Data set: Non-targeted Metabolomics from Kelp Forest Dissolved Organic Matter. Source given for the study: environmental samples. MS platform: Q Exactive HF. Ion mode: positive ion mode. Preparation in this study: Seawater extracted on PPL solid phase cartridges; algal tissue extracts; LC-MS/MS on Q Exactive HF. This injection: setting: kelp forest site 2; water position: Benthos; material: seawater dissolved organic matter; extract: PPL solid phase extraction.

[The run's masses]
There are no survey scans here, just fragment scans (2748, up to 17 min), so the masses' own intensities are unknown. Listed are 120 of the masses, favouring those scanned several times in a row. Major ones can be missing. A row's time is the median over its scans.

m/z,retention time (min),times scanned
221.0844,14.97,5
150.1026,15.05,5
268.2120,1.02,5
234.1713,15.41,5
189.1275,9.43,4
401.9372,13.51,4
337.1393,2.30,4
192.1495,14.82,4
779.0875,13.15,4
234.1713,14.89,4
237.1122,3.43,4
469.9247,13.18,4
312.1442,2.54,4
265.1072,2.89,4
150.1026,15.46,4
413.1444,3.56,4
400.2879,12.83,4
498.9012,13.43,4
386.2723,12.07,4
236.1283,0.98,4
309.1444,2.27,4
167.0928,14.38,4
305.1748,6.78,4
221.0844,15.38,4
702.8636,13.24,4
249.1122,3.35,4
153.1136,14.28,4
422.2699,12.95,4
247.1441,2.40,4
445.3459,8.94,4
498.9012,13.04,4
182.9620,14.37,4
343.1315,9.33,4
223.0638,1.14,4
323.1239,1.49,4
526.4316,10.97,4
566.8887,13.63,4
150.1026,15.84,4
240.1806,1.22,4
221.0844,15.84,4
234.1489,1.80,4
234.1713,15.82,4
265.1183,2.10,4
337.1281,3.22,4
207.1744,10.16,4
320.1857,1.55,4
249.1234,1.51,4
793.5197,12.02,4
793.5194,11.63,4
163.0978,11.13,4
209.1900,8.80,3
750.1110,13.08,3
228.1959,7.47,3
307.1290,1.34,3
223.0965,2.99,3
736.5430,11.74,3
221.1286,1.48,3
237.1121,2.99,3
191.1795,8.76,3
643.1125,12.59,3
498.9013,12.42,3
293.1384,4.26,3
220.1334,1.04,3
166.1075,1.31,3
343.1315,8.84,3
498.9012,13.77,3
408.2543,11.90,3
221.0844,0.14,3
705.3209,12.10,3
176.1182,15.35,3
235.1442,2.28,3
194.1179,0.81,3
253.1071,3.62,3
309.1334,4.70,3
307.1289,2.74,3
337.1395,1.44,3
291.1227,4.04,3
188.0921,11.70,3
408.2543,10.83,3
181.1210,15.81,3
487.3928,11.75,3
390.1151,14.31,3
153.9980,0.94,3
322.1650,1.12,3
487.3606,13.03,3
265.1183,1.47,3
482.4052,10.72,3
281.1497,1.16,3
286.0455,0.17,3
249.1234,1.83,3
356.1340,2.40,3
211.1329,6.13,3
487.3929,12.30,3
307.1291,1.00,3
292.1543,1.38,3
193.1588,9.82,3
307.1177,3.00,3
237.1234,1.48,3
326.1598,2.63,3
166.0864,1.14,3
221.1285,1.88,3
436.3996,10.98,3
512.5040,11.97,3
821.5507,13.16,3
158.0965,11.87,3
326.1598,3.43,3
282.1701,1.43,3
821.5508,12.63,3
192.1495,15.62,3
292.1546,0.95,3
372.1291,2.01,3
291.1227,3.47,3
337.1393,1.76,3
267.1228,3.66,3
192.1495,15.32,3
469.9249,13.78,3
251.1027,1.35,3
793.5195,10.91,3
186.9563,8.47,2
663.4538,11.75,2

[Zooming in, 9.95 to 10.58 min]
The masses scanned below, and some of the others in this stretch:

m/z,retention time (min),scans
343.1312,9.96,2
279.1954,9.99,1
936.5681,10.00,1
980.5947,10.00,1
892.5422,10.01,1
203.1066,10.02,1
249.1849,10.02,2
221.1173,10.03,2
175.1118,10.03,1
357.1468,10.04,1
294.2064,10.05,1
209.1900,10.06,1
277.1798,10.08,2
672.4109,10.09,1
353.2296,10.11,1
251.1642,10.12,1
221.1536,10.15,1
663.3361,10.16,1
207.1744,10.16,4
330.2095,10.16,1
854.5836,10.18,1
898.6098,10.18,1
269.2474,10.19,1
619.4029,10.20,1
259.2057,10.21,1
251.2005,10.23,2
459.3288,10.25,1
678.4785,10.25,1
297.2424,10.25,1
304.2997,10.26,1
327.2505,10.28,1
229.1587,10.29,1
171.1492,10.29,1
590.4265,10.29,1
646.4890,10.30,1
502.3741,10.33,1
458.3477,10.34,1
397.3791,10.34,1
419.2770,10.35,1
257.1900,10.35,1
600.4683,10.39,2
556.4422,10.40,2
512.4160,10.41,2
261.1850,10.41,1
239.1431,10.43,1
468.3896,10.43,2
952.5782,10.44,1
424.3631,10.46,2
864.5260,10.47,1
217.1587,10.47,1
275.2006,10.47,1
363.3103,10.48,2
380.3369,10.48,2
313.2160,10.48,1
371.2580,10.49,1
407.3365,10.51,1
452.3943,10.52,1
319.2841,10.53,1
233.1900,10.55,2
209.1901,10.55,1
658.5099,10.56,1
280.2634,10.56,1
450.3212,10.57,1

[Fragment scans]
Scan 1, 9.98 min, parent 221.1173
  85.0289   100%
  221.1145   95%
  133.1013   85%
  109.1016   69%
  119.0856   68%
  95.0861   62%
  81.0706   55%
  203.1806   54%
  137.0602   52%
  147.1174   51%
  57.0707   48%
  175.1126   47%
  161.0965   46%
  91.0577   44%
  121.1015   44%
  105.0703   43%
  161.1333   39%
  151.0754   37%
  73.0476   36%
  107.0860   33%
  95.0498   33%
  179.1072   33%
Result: Ion formula C13H17O3+; adduct and structure open. Estimated probability 1.00.

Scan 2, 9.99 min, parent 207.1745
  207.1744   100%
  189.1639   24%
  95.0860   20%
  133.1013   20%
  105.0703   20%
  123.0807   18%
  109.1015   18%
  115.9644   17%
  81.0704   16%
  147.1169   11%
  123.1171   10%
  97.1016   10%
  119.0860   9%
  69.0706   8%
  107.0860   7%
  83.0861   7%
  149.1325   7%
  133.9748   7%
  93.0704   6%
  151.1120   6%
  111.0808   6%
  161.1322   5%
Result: Level 3: related to the [M+H-H2O]+ ion of 1-methyl-4-(6-methylhept-5-en-2-yl)-2,3-dioxabicyclo[2.2.2]oct-5-ene, CC(C)=CCCC(C)C12C=CC(C)(CC1)OO2, with -C (-12.0000 Da). Ion formula C14H23O+. Treat the relationship as a lead only.

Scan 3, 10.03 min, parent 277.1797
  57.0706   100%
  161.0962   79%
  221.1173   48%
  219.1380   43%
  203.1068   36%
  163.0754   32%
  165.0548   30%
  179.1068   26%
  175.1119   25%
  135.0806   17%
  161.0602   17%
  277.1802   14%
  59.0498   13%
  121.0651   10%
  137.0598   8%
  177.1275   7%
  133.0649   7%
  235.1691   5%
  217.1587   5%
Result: Ion formula C17H25O3+; adduct and structure open. Estimated probability 1.00.
Chance of each structure for C17H24O3 [M+H]+: CC(C)(C)C1=CC(=CC(=O)CO)C=C(C(C)(C)C)C1=O (0.10) | something else (0.90)

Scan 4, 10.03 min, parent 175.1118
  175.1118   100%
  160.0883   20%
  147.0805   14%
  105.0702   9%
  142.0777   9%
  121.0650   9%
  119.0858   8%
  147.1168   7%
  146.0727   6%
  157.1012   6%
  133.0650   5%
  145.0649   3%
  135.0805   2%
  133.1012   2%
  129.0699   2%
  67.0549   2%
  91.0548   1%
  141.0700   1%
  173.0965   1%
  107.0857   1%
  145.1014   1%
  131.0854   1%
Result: Ion formula C12H15O+; adduct and structure open. Estimated probability 1.00.

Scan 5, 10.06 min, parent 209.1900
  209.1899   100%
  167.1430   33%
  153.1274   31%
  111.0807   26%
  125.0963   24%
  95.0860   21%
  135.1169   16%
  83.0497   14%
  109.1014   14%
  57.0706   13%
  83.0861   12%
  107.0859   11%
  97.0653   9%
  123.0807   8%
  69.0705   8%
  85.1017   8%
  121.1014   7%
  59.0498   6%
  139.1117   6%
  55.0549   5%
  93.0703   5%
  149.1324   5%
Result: Ion formula C14H25O+; adduct and structure open. Estimated probability 1.00.

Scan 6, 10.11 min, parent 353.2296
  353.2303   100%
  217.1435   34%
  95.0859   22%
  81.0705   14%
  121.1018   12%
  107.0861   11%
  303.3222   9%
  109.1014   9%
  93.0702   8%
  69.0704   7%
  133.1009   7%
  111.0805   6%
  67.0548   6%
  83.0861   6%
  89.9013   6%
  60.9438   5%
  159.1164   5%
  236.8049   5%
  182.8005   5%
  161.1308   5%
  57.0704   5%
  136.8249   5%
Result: Best ion formula, uncertain: C18H34NaO5+. This ion alone may not settle the call. Estimated probability 0.57.

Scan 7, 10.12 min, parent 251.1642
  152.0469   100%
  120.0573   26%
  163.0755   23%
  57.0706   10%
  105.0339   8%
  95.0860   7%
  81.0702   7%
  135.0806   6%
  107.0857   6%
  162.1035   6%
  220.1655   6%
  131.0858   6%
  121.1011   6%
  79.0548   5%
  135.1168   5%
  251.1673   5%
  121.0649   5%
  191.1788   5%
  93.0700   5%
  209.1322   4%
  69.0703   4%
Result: Ion formula C15H23O3+; adduct and structure open. Estimated probability 0.96.

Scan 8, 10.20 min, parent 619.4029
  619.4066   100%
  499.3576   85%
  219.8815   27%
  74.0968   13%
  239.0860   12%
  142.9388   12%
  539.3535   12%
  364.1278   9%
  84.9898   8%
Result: Ion formula C30H60NaO11+; adduct and structure open. This ion alone may not settle the call.

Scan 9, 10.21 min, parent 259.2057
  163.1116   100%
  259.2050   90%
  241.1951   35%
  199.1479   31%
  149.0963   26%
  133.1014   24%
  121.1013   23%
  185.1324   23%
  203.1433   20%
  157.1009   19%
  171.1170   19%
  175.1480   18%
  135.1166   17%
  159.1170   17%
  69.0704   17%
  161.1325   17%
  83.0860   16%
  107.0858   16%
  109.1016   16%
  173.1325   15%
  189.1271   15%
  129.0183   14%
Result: Ion formula C18H27O+; adduct and structure open. Estimated probability 1.00.

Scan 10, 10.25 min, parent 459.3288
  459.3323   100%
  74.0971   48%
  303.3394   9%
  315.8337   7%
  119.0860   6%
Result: Ion formula C23H48NaO7+; adduct and structure open. This ion alone may not settle the call.

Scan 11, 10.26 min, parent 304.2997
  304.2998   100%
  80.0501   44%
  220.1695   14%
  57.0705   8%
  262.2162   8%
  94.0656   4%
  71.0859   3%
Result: Tentatively Cetylpyridinium, CCCCCCCCCCCCCCCC[n+]1ccccc1 or a related isomer (C21H38N, [M]+). Estimated probability 0.62. Class: Pyridines and derivatives.
Chance of each structure for C21H38N [M]+: Cetylpyridinium, CCCCCCCCCCCCCCCC[n+]1ccccc1 (0.45) | something else (0.55)

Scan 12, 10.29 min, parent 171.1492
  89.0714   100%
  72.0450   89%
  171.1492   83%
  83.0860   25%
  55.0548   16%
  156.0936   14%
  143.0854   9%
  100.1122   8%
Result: Ion C9H19N2O+, likely [M+H]+ of C9H18N2O; structure open. Estimated probability 0.91.
Chance of each structure for C9H18N2O [M+H]+: 3-Cyclohexyl-1,1-dimethylurea, CN(C)C(=O)NC1CCCCC1 (0.25) | something else (0.75)

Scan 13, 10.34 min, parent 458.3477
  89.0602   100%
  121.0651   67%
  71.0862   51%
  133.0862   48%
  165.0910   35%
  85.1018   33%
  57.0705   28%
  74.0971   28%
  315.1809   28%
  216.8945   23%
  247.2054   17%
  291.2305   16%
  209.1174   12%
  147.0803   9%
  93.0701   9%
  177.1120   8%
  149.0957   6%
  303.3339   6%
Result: Ion formula C25H48NO6+; adduct and structure open. Estimated probability 1.00. Class: Benzene and substituted derivatives.

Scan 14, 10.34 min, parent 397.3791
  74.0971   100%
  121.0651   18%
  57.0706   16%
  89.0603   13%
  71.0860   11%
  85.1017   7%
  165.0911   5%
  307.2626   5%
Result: Best ion formula, uncertain: C24H49N2O2+. This ion alone may not settle the call. Estimated probability 0.69.

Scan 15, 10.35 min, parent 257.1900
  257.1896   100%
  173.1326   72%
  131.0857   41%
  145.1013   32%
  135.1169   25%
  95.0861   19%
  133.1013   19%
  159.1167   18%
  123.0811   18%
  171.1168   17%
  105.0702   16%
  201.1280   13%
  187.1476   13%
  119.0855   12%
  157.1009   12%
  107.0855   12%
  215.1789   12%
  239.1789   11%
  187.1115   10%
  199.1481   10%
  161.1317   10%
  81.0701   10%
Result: Ion formula C18H25O+; adduct and structure open. Estimated probability 1.00.

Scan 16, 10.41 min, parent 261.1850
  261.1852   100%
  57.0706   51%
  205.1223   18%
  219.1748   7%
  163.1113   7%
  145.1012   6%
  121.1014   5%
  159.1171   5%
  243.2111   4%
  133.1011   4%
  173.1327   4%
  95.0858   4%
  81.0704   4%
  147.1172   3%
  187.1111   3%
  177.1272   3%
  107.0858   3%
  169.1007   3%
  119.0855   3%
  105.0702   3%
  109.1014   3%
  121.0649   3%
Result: Ion C17H25O2+, likely [M+H]+ of C17H24O2; structure open. Estimated probability 0.92.

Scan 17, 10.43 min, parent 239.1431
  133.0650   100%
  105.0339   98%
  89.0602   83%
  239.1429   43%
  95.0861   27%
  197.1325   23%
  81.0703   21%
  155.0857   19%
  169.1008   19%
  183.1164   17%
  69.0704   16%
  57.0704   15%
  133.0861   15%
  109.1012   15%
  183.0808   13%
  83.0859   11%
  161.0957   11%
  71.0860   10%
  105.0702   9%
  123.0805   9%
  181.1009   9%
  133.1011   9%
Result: Ion C17H19O+, likely [M+H]+ of C17H18O; structure open. Estimated probability 0.84.

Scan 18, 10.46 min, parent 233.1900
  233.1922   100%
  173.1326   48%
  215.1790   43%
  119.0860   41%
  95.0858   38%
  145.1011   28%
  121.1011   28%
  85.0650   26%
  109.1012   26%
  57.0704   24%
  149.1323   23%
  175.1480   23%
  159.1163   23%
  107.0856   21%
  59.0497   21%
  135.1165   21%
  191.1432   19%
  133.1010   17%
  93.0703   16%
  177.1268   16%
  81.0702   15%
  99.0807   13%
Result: Precursor loses H2O to 215.1790, C3H6 to 191.1432, C4H8 to 177.1268. Small ions: 173.1326 C13H17+, 145.1011 C11H13+, 121.1011 C9H13+, 119.0860 C9H11+, 95.0858 C7H11+.

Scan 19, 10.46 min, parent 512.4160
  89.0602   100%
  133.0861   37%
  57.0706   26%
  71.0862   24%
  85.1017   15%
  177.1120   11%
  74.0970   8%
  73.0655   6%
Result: Ion formula C26H58NO8+; adduct and structure open. Estimated probability 1.00. Class: Organooxygen compounds.

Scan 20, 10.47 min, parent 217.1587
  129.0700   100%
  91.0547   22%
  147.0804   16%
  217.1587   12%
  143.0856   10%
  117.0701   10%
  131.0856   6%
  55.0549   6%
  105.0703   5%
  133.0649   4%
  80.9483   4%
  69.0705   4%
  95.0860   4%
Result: Ion formula C15H21O+; adduct and structure open. Estimated probability 1.00. Class: Cinnamaldehydes. May be an in-source fragment.

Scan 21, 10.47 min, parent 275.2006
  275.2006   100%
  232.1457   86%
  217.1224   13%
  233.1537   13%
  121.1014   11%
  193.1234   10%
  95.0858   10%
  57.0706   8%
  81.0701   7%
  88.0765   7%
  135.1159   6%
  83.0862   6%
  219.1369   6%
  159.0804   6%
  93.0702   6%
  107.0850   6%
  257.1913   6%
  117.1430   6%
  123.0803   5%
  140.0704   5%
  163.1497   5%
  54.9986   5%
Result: Best ion formula, uncertain: C18H27O2+. Estimated probability 0.70.

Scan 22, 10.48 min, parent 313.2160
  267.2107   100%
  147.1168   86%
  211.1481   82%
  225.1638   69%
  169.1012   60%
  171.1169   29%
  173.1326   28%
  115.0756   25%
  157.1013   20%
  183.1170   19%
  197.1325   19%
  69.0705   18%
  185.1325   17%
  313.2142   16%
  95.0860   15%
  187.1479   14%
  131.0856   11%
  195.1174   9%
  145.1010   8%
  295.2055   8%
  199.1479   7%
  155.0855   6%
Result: Ion formula C21H29O2+; adduct and structure open. Estimated probability 1.00. Class: Prenol lipids.

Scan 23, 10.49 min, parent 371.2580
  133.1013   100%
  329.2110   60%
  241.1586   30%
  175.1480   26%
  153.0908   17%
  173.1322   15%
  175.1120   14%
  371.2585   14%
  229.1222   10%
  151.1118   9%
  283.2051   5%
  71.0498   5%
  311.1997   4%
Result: Ion formula C24H35O3+; adduct and structure open. Estimated probability 0.95.

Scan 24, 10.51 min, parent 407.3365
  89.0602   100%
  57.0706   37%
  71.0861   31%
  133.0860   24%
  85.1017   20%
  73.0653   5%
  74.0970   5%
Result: Level 2: Laureth-5 | C22H46O6 | [M+H]+ | C(COCCOCCOCCCCCCCCCCCC)OCCOCCO Chain isomers are possible. Class: Organic oxygen compounds / Organooxygen compounds.

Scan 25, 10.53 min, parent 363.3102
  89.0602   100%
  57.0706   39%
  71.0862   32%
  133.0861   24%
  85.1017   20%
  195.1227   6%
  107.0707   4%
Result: C20H42O5, seen as [M+H]+. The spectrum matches 3,6,9,12-Tetraoxatetracosan-1-ol, CCCCCCCCCCCCOCCOCCOCCOCCO (MSI level 2). Chain, branch and double-bond positions are not determined.

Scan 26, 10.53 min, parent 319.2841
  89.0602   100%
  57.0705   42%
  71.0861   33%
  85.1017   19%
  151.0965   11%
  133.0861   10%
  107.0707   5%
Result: [M+H]+ of Triethylene Glycol Monododecyl Ether (C18H38O4); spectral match. CCCCCCCCCCCCOCCOCCOCCO Chain, branch and double-bond positions are not determined.

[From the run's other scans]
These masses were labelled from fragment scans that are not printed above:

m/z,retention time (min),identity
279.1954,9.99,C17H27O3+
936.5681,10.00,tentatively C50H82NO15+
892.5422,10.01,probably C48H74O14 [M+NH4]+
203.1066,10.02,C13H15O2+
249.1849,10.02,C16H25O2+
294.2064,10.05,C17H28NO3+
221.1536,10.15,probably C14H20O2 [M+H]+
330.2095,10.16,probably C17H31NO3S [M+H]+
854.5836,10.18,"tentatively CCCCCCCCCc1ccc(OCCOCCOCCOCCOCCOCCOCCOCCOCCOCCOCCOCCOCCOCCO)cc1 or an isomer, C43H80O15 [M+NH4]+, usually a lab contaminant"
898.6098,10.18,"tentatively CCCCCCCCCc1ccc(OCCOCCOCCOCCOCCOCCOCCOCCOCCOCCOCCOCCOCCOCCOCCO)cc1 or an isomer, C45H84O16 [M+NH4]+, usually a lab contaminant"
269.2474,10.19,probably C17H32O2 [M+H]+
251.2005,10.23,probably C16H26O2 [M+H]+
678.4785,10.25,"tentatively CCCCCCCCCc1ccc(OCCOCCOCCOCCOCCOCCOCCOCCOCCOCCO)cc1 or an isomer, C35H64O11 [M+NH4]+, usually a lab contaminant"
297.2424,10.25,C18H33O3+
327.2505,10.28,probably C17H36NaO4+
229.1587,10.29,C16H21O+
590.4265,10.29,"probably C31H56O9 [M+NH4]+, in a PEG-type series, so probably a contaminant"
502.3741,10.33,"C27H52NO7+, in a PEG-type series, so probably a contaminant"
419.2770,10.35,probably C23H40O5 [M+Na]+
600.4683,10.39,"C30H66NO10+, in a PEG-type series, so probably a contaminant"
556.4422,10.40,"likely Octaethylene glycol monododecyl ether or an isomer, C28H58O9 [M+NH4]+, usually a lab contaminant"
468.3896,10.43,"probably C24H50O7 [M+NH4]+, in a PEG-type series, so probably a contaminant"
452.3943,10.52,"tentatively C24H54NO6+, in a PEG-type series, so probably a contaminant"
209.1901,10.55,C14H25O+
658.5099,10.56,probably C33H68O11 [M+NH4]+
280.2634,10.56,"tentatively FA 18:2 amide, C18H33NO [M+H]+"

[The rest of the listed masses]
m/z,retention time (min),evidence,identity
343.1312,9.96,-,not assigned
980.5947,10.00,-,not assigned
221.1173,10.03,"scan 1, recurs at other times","C13H17O3+ (perhaps background, or a peak's tail)"
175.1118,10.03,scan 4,C12H15O+
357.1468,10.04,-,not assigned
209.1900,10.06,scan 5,C14H25O+
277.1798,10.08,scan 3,C17H25O3+
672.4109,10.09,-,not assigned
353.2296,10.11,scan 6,tentatively C18H34NaO5+
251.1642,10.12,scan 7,C15H23O3+
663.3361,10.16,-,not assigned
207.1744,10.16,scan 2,C14H23O+
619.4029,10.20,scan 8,probably C30H60NaO11+
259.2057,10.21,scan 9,C18H27O+
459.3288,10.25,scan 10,probably C23H48NaO7+
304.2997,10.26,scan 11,"tentatively Cetylpyridinium or an isomer, C21H38N [M]+, usually a lab contaminant"
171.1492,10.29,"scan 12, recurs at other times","probably C9H18N2O [M+H]+ (perhaps background, or a peak's tail)"
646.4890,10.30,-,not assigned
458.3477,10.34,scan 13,"C25H48NO6+, in a PEG-type series, so probably a contaminant"
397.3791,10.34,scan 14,tentatively C24H49N2O2+
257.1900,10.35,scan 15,C18H25O+
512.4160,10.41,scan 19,"C26H58NO8+, in a PEG-type series, so probably a contaminant"
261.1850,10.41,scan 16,probably C17H24O2 [M+H]+
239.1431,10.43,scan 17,probably C17H18O [M+H]+
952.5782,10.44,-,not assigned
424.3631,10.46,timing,"probably [M+NH4]+ of the molecule that gives 407.3365 (putatively Laureth-5 or an isomer), usually a lab contaminant"
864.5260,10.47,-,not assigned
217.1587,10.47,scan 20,C15H21O+
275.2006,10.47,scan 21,tentatively C18H27O2+
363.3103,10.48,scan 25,"putatively 3,6,9,12-Tetraoxatetracosan-1-ol or an isomer, C20H42O5 [M+H]+, usually a lab contaminant"
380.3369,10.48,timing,"probably [M+NH4]+ of the molecule that gives 363.3103 (putatively 3,6,9,12-Tetraoxatetracosan-1-ol or an isomer), usually a lab contaminant"
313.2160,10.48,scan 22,C21H29O2+
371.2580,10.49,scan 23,C24H35O3+
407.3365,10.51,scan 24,"putatively Laureth-5 or an isomer, C22H46O6 [M+H]+, usually a lab contaminant"
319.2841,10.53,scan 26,"putatively Triethylene Glycol Monododecyl Ether or an isomer, C18H38O4 [M+H]+, usually a lab contaminant"
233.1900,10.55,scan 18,not assigned
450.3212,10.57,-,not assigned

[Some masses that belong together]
- At 10.48 min, 2 masses probably come from one molecule, putatively 3,6,9,12-Tetraoxatetracosan-1-ol or an isomer (C20H42O5), usually a lab contaminant: 363.3103 [M+H]+ and 380.3369 [M+NH4]+.
- At 10.51 min, 2 masses probably come from one molecule, putatively Laureth-5 or an isomer (C22H46O6), usually a lab contaminant: 407.3365 [M+H]+ and 424.3631 [M+NH4]+.